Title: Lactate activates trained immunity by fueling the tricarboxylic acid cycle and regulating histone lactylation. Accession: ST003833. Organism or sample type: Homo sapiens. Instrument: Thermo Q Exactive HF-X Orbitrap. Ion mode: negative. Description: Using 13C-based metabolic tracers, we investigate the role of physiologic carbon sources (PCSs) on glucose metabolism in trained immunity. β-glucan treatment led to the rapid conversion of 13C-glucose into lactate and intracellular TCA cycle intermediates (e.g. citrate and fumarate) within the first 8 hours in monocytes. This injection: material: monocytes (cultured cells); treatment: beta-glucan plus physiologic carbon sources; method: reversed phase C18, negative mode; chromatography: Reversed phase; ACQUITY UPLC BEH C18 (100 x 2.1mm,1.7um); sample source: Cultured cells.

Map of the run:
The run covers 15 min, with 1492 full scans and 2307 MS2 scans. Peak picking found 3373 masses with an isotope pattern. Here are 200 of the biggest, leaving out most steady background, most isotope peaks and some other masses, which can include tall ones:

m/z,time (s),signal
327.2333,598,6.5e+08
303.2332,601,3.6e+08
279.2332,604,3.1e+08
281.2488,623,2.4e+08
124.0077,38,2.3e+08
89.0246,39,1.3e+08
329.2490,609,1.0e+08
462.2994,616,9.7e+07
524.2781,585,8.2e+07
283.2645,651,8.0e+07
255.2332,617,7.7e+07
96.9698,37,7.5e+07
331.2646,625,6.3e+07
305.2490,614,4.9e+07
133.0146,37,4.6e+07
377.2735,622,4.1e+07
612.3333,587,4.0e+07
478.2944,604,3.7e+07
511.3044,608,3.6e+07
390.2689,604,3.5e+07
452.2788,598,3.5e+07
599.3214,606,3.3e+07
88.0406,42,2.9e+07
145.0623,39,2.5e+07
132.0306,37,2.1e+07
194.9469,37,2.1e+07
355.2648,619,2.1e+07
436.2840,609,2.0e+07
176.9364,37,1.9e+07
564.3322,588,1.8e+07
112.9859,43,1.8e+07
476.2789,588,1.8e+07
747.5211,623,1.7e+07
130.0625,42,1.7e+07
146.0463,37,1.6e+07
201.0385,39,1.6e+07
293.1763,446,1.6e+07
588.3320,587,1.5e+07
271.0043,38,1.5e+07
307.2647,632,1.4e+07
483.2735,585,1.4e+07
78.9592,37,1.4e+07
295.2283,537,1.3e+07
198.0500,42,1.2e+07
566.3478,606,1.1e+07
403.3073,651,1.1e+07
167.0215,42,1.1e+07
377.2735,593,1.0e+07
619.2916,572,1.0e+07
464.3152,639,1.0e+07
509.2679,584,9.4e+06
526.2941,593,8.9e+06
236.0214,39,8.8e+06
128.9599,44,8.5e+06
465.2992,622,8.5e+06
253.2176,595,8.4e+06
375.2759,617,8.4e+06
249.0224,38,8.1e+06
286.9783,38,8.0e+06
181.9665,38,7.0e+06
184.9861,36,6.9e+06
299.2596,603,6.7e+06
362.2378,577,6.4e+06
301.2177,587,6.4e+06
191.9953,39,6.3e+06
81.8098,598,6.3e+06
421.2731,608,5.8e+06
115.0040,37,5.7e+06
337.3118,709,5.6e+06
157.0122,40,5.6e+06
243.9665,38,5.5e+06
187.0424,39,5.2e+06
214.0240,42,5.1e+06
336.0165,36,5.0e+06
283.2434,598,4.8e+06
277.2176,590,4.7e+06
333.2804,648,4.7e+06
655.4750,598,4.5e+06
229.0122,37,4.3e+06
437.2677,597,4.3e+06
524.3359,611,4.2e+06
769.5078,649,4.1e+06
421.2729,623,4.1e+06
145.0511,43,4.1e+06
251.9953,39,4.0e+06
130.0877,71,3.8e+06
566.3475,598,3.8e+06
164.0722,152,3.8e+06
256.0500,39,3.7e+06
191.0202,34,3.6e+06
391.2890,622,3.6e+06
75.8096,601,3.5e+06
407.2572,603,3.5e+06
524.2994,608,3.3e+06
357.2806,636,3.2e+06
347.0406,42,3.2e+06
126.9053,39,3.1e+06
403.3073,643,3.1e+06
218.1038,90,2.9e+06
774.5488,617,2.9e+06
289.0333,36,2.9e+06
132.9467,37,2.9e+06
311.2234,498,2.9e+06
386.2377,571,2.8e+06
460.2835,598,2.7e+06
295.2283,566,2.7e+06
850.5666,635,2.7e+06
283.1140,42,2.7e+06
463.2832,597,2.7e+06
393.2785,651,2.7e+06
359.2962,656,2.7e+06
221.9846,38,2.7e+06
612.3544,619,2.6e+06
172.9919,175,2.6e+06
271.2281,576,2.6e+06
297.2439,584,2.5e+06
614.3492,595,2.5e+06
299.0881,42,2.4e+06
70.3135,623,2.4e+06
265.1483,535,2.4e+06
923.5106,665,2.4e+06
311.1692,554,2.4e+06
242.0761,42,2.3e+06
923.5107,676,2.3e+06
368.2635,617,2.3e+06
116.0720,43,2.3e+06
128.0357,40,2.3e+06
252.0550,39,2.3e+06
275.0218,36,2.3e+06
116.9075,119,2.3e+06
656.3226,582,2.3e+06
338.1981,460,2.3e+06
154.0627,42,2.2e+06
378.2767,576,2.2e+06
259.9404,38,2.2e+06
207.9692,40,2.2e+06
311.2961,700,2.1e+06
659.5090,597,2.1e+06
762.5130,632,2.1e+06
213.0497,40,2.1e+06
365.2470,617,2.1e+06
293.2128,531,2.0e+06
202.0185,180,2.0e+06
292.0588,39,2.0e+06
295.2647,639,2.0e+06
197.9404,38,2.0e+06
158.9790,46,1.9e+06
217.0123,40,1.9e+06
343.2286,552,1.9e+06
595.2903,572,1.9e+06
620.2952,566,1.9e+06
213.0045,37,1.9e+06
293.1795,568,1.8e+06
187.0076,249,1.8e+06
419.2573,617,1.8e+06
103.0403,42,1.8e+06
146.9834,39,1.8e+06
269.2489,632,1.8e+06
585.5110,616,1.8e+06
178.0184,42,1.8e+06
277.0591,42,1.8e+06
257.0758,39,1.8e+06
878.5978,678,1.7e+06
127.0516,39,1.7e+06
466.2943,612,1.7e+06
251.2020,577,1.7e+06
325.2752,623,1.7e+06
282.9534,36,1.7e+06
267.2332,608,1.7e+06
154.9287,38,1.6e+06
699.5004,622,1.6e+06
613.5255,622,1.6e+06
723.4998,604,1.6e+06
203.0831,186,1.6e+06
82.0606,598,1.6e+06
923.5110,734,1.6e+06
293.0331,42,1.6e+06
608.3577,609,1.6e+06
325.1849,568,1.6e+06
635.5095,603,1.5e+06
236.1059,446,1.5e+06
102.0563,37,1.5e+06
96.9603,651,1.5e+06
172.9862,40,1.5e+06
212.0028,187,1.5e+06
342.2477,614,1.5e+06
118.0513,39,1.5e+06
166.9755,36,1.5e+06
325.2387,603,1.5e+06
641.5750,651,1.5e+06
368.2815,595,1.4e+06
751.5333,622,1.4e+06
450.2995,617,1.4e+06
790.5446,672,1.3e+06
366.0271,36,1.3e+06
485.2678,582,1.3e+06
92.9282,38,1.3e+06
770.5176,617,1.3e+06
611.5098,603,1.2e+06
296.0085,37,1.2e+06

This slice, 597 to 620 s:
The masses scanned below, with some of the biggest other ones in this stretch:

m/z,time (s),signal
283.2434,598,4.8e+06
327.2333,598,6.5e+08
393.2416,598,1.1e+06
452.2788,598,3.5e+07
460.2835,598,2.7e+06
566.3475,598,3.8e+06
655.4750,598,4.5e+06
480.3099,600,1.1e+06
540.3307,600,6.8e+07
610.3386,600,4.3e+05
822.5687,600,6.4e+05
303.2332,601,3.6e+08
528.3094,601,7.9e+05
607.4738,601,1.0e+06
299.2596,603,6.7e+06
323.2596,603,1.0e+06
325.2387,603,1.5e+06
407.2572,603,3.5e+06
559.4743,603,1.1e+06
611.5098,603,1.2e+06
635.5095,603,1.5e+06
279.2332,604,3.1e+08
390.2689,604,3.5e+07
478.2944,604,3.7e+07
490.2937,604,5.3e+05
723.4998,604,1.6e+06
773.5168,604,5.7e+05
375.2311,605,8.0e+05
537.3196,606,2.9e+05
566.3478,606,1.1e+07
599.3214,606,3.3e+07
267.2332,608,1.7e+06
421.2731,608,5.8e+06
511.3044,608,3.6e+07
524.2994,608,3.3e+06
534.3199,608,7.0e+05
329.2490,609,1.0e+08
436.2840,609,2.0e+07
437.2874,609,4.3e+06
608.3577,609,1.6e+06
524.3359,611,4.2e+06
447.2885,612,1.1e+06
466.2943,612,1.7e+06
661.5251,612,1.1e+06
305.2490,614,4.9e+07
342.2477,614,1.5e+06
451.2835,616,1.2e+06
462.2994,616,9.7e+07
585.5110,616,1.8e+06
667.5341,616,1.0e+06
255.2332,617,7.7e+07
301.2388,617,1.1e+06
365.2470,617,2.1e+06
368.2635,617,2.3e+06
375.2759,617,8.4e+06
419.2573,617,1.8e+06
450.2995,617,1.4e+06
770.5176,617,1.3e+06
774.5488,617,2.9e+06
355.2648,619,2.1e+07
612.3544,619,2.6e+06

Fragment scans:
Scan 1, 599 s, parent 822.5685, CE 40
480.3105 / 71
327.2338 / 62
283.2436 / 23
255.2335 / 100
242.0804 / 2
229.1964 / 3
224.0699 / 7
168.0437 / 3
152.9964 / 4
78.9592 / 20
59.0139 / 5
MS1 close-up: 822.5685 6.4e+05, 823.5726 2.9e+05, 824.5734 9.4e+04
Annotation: Best ion formula, uncertain: C46H81NO9P-.

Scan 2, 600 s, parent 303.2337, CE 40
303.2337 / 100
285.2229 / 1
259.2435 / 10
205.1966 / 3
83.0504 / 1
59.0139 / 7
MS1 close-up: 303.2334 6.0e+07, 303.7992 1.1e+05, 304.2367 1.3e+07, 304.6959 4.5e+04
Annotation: Lipid FA 20:4 (C20H32O2, [M-H]-), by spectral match.

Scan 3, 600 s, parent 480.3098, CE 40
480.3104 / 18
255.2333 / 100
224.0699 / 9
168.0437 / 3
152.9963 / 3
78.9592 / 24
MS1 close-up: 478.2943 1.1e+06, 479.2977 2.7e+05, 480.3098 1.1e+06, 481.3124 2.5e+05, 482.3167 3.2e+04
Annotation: Appears at about the same time as scan 1, which has this ion among its fragments, so it may be a piece formed before the scan. From this scan alone: Likely formula C23H48NO7P ([M-H]-, ion C23H47NO7P-). Estimated probability 0.99. Class: Glycerophospholipids.

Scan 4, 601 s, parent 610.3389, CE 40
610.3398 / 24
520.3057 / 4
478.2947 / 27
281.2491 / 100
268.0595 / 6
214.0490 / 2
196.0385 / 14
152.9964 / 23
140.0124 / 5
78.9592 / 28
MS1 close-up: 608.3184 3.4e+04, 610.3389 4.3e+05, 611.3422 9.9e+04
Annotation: Likely formula C28H54NO11P ([M-H]-, ion C28H53NO11P-). Estimated probability 0.95. Class: Glycerophospholipids.

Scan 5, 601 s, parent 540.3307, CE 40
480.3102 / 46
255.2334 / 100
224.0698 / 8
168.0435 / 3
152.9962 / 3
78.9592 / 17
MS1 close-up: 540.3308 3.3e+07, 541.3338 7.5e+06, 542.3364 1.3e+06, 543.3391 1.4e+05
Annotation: [M+HCOO]- of LPC 16:0, C24H50NO7P (rule-based lipid annotation).

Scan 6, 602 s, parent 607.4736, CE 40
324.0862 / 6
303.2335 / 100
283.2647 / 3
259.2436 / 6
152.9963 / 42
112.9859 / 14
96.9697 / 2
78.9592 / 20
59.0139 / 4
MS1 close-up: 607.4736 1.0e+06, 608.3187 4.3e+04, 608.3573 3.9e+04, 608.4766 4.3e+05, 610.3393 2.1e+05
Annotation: Appears at about the same time as scan 2, and together they fit one molecule, C20H32O2, as [M-H]- there and [2M-H]- here. The ion is then C40H63O4-.

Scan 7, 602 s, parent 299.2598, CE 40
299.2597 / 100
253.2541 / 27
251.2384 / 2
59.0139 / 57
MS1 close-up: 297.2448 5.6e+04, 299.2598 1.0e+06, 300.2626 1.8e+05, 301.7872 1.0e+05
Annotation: Ion formula C18H35O3-; adduct and structure open. Estimated probability 1.00.

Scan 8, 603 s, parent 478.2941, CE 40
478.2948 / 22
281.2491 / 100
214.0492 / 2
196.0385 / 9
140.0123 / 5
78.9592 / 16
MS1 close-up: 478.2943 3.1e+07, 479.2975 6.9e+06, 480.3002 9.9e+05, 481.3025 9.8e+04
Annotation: Fragments are those of a lysophosphatidylethanolamine. Mass fits LPE 18:1, C23H46NO7P, as [M-H]-. Double-bond position and branching are not determined.

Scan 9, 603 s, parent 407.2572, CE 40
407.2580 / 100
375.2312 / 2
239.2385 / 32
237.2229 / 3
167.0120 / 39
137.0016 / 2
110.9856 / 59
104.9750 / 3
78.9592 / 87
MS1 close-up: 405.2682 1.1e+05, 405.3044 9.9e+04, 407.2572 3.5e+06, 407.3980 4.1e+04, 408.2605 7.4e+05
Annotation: Ion formula C20H40O6P-; adduct and structure open. Estimated probability 0.95.

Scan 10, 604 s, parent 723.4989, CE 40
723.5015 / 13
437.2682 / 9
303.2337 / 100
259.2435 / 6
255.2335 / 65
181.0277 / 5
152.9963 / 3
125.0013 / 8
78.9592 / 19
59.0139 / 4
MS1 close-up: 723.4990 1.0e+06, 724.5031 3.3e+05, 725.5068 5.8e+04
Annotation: Likely formula C41H73O8P ([M-H]-, ion C41H72O8P-). Estimated probability 1.00. Class: Glycerophospholipids.
Chance of each structure for C41H73O8P [M-H]-:
0.45 CCCCCC=CCC=CCC=CCC=CCCCC(=O)OC(COC(=O)CCCCCCCCCCCCCCC)COP(=O)(O)OCC
0.12 CCC=CCC=CCC=CCCCCCCCC(=O)OC(COC(=O)CCCCCCCC=CCCCCCCCC)COP(=O)(O)OCC
0.43 other

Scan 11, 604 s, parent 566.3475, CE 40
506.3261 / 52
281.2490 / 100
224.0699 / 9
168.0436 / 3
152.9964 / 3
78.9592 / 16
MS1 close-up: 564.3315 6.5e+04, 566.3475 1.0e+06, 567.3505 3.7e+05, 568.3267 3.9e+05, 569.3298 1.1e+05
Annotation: lysophosphatidylcholine; LPC 18:1; C26H52NO7P; [M+HCOO]-. Double-bond position and branching are not determined.

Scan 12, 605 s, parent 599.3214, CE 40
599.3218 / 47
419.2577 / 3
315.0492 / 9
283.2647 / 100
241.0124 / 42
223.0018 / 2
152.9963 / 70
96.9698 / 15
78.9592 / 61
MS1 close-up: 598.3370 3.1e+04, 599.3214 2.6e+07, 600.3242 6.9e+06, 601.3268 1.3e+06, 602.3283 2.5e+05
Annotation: Level 3: LPI 18:0 | C27H53O12P | [M-H]-. Branching and the place of the chain on the backbone are not determined.

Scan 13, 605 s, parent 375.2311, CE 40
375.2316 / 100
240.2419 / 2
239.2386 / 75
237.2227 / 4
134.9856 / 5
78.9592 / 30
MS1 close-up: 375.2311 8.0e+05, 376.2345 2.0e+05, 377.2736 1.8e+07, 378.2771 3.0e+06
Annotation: Best ion formula, uncertain: C19H36O5P-. This ion alone may not settle the call. Estimated probability 0.77.

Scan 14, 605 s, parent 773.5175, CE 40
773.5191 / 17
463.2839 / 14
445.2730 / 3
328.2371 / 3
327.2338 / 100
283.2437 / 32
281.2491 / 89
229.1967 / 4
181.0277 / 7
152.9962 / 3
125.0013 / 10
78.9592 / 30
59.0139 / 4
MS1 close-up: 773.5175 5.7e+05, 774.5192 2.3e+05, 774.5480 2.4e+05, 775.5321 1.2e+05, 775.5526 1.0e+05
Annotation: Likely formula C45H75O8P ([M-H]-, ion C45H74O8P-). Estimated probability 0.97. Class: Glycerophospholipids.
Chance of each structure for C45H75O8P [M-H]-:
0.27 CCC=CCC=CCC=CCC=CCC=CCC=CCCC(=O)OC(COC(=O)CCCCCCCC=CCCCCCCCC)COP(=O)(O)OCC
0.04 CCC=CCC=CCC=CCC=CCC=CCC=CCCC(=O)OC(COC(=O)CCCCCCCC=CCCCCCCCCC)COP(=O)(O)OC
0.04 CCC=CCC=CCC=CCC=CCC=CCC=CCCC(=O)OCC(COP(=O)(O)OCC)OC(=O)CCCCCCCC=CCCCCCCCC (in silico)
0.04 CCC=CCC=CCC=CCC=CCC=CCCCC(=O)OC(COC(=O)CCCCCCCCCC=CCC=CCCCCC)COP(=O)(O)OCC
0.61 other

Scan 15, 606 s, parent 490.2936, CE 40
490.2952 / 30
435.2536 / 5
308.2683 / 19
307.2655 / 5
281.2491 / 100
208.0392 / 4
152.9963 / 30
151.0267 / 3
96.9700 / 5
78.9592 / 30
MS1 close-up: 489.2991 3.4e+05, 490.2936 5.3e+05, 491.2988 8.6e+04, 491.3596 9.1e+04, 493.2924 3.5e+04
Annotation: Best ion formula, uncertain: C24H45NO7P-. This ion alone may not settle the call. Estimated probability 0.76.

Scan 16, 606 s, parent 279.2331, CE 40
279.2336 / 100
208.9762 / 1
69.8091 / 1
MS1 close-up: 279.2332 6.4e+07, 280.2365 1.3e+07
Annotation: Ion formula C18H31O2-; adduct and structure open. May be an in-source fragment.

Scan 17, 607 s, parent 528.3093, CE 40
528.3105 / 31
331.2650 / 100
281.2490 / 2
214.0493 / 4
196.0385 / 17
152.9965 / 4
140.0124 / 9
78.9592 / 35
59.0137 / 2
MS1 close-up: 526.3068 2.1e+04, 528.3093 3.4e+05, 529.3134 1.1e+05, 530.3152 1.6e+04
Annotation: lysophosphatidylethanolamine; LPE 22:4; C27H48NO7P; [M-H]-.

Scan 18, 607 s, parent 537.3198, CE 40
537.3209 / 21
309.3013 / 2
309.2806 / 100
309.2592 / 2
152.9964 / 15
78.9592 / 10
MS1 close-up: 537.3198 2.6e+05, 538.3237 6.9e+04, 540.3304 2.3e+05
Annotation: Level 3: LPG 20:1 | C26H51O9P | [M-H]-. The chain is known only by its carbons and double bonds.

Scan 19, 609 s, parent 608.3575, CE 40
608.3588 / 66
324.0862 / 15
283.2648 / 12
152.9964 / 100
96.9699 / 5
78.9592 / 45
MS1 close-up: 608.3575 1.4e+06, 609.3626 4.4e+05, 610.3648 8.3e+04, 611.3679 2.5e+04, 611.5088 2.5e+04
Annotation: Candidate ion formulas, none certain: C29H55NO10P-, score 0.76. Top candidate: [M-H]- of C29H56NO10P.

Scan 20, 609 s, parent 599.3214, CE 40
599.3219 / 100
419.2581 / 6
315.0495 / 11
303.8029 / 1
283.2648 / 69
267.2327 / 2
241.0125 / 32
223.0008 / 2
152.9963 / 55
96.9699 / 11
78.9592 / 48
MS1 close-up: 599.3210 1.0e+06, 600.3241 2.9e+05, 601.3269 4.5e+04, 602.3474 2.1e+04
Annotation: Lipid: LPI 18:0 (C27H53O12P, [M-H]-). Branching and the place of the chain on the backbone are not determined.

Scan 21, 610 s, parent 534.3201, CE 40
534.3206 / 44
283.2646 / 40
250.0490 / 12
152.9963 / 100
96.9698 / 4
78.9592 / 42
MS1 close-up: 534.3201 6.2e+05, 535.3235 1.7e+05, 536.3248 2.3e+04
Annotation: Probably PE 21:1, C26H50NO8P, as [M-H]-. Estimated probability 0.75.

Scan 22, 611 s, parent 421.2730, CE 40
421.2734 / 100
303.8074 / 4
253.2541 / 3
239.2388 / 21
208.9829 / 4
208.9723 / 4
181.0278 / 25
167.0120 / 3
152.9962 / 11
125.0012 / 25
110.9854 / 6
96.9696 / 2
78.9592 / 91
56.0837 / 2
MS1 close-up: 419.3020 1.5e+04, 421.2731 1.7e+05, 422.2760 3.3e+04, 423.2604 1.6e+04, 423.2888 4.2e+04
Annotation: Ion formula C21H42O6P-; adduct and structure open. Estimated probability 1.00. Class: Glycerophospholipids.

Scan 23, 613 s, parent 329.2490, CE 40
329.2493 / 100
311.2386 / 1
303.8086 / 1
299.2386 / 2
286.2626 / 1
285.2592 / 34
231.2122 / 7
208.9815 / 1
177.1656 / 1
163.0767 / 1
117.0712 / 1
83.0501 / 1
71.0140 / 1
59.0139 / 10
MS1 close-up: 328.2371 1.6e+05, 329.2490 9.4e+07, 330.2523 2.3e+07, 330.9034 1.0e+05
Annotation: Ion formula C22H33O2-; adduct and structure open. Estimated probability 1.00. Class: Fatty Acyls.

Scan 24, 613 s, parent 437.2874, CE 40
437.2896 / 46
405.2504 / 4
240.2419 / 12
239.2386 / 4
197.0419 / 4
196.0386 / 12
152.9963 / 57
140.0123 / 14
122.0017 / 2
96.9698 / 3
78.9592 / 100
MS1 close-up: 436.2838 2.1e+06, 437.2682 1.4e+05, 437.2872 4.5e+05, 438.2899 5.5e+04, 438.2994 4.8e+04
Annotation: Probably LPE O-16:1, C21H44NO6P, as [M-H]-. What was isolated is the M+1 isotope of that ion. Estimated probability 0.87.

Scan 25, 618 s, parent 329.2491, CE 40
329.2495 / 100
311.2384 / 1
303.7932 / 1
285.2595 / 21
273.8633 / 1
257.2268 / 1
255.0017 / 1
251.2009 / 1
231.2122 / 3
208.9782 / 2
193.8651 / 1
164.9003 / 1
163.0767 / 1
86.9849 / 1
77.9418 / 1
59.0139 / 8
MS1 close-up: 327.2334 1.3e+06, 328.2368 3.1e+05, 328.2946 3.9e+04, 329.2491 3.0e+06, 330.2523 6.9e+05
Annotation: Likely formula C22H34O2 ([M-H]-, ion C22H33O2-). Estimated probability 0.97. Class: Fatty Acyls.

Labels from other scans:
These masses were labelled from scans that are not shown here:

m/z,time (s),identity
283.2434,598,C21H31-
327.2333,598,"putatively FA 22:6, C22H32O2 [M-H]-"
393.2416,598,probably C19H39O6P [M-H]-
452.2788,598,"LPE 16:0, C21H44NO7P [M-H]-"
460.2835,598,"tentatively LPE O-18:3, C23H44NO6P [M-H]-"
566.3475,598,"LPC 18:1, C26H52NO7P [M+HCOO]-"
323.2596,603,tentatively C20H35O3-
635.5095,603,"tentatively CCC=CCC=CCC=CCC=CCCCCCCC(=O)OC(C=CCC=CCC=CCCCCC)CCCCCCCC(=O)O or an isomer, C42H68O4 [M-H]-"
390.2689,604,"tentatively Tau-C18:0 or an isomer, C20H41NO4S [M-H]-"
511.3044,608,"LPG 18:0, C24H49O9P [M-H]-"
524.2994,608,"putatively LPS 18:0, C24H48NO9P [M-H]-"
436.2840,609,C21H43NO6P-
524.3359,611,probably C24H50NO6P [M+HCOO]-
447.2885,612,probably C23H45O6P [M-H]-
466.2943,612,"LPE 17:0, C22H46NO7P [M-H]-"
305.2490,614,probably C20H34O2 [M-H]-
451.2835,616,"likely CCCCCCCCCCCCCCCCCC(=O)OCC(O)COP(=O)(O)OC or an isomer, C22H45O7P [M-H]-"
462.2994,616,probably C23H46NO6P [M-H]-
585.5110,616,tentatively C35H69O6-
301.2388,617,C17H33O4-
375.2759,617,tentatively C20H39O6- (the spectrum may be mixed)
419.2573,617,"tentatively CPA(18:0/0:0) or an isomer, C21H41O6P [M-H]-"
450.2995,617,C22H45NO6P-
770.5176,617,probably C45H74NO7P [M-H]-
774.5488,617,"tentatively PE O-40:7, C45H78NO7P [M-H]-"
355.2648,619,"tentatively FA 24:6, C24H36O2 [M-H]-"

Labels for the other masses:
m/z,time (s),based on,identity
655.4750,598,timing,probably [2M-H]- of the molecule that gives 327.2333 (putatively FA 22:6)
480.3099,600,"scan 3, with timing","C23H47NO7P-, probably an in-source fragment of the molecule that gives 540.3307 (LPC 16:0)"
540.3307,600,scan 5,"LPC 16:0, C24H50NO7P [M+HCOO]-"
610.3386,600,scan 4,probably C28H54NO11P [M-H]-
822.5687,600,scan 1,tentatively C46H81NO9P-
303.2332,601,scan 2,"putatively FA 20:4, C20H32O2 [M-H]-"
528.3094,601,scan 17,"LPE 22:4, C27H48NO7P [M-H]-"
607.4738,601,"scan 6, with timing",probably [2M-H]- of the molecule that gives 303.2332 (putatively FA 20:4)
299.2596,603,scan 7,C18H35O3-
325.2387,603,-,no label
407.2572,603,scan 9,C20H40O6P-
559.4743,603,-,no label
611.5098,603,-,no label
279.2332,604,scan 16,probably C18H31O2-
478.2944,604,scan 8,"LPE 18:1, C23H46NO7P [M-H]-"
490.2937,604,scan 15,tentatively C24H45NO7P-
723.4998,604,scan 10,probably C41H73O8P [M-H]-
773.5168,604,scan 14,probably C45H75O8P [M-H]-
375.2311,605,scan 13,tentatively C19H36O5P-
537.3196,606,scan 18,"LPG 20:1, C26H51O9P [M-H]-"
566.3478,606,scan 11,"LPC 18:1, C26H52NO7P [M+HCOO]-"
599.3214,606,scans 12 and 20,"LPI 18:0, C27H53O12P [M-H]-"
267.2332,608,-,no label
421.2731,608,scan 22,C21H42O6P-
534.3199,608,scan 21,"likely PE 21:1, C26H50NO8P [M-H]-"
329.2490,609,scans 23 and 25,probably C22H34O2 [M-H]-
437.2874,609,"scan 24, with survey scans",probably an isotope peak of 436.2840
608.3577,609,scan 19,no label
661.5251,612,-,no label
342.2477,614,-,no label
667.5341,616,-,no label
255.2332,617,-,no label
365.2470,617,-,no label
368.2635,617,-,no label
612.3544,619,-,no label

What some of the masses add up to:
- At 598 s, 2 masses probably come from one molecule, putatively FA 22:6 (C22H32O2): 327.2333 [M-H]- and 655.4750 [2M-H]-.
- At 600 s, 2 masses probably come from one molecule, LPC 16:0 (C24H50NO7P): 540.3307 [M+HCOO]- and 480.3099 fragment.
- At 601 s, 2 masses probably come from one molecule, putatively FA 20:4 (C20H32O2): 303.2332 [M-H]- and 607.4738 [2M-H]-.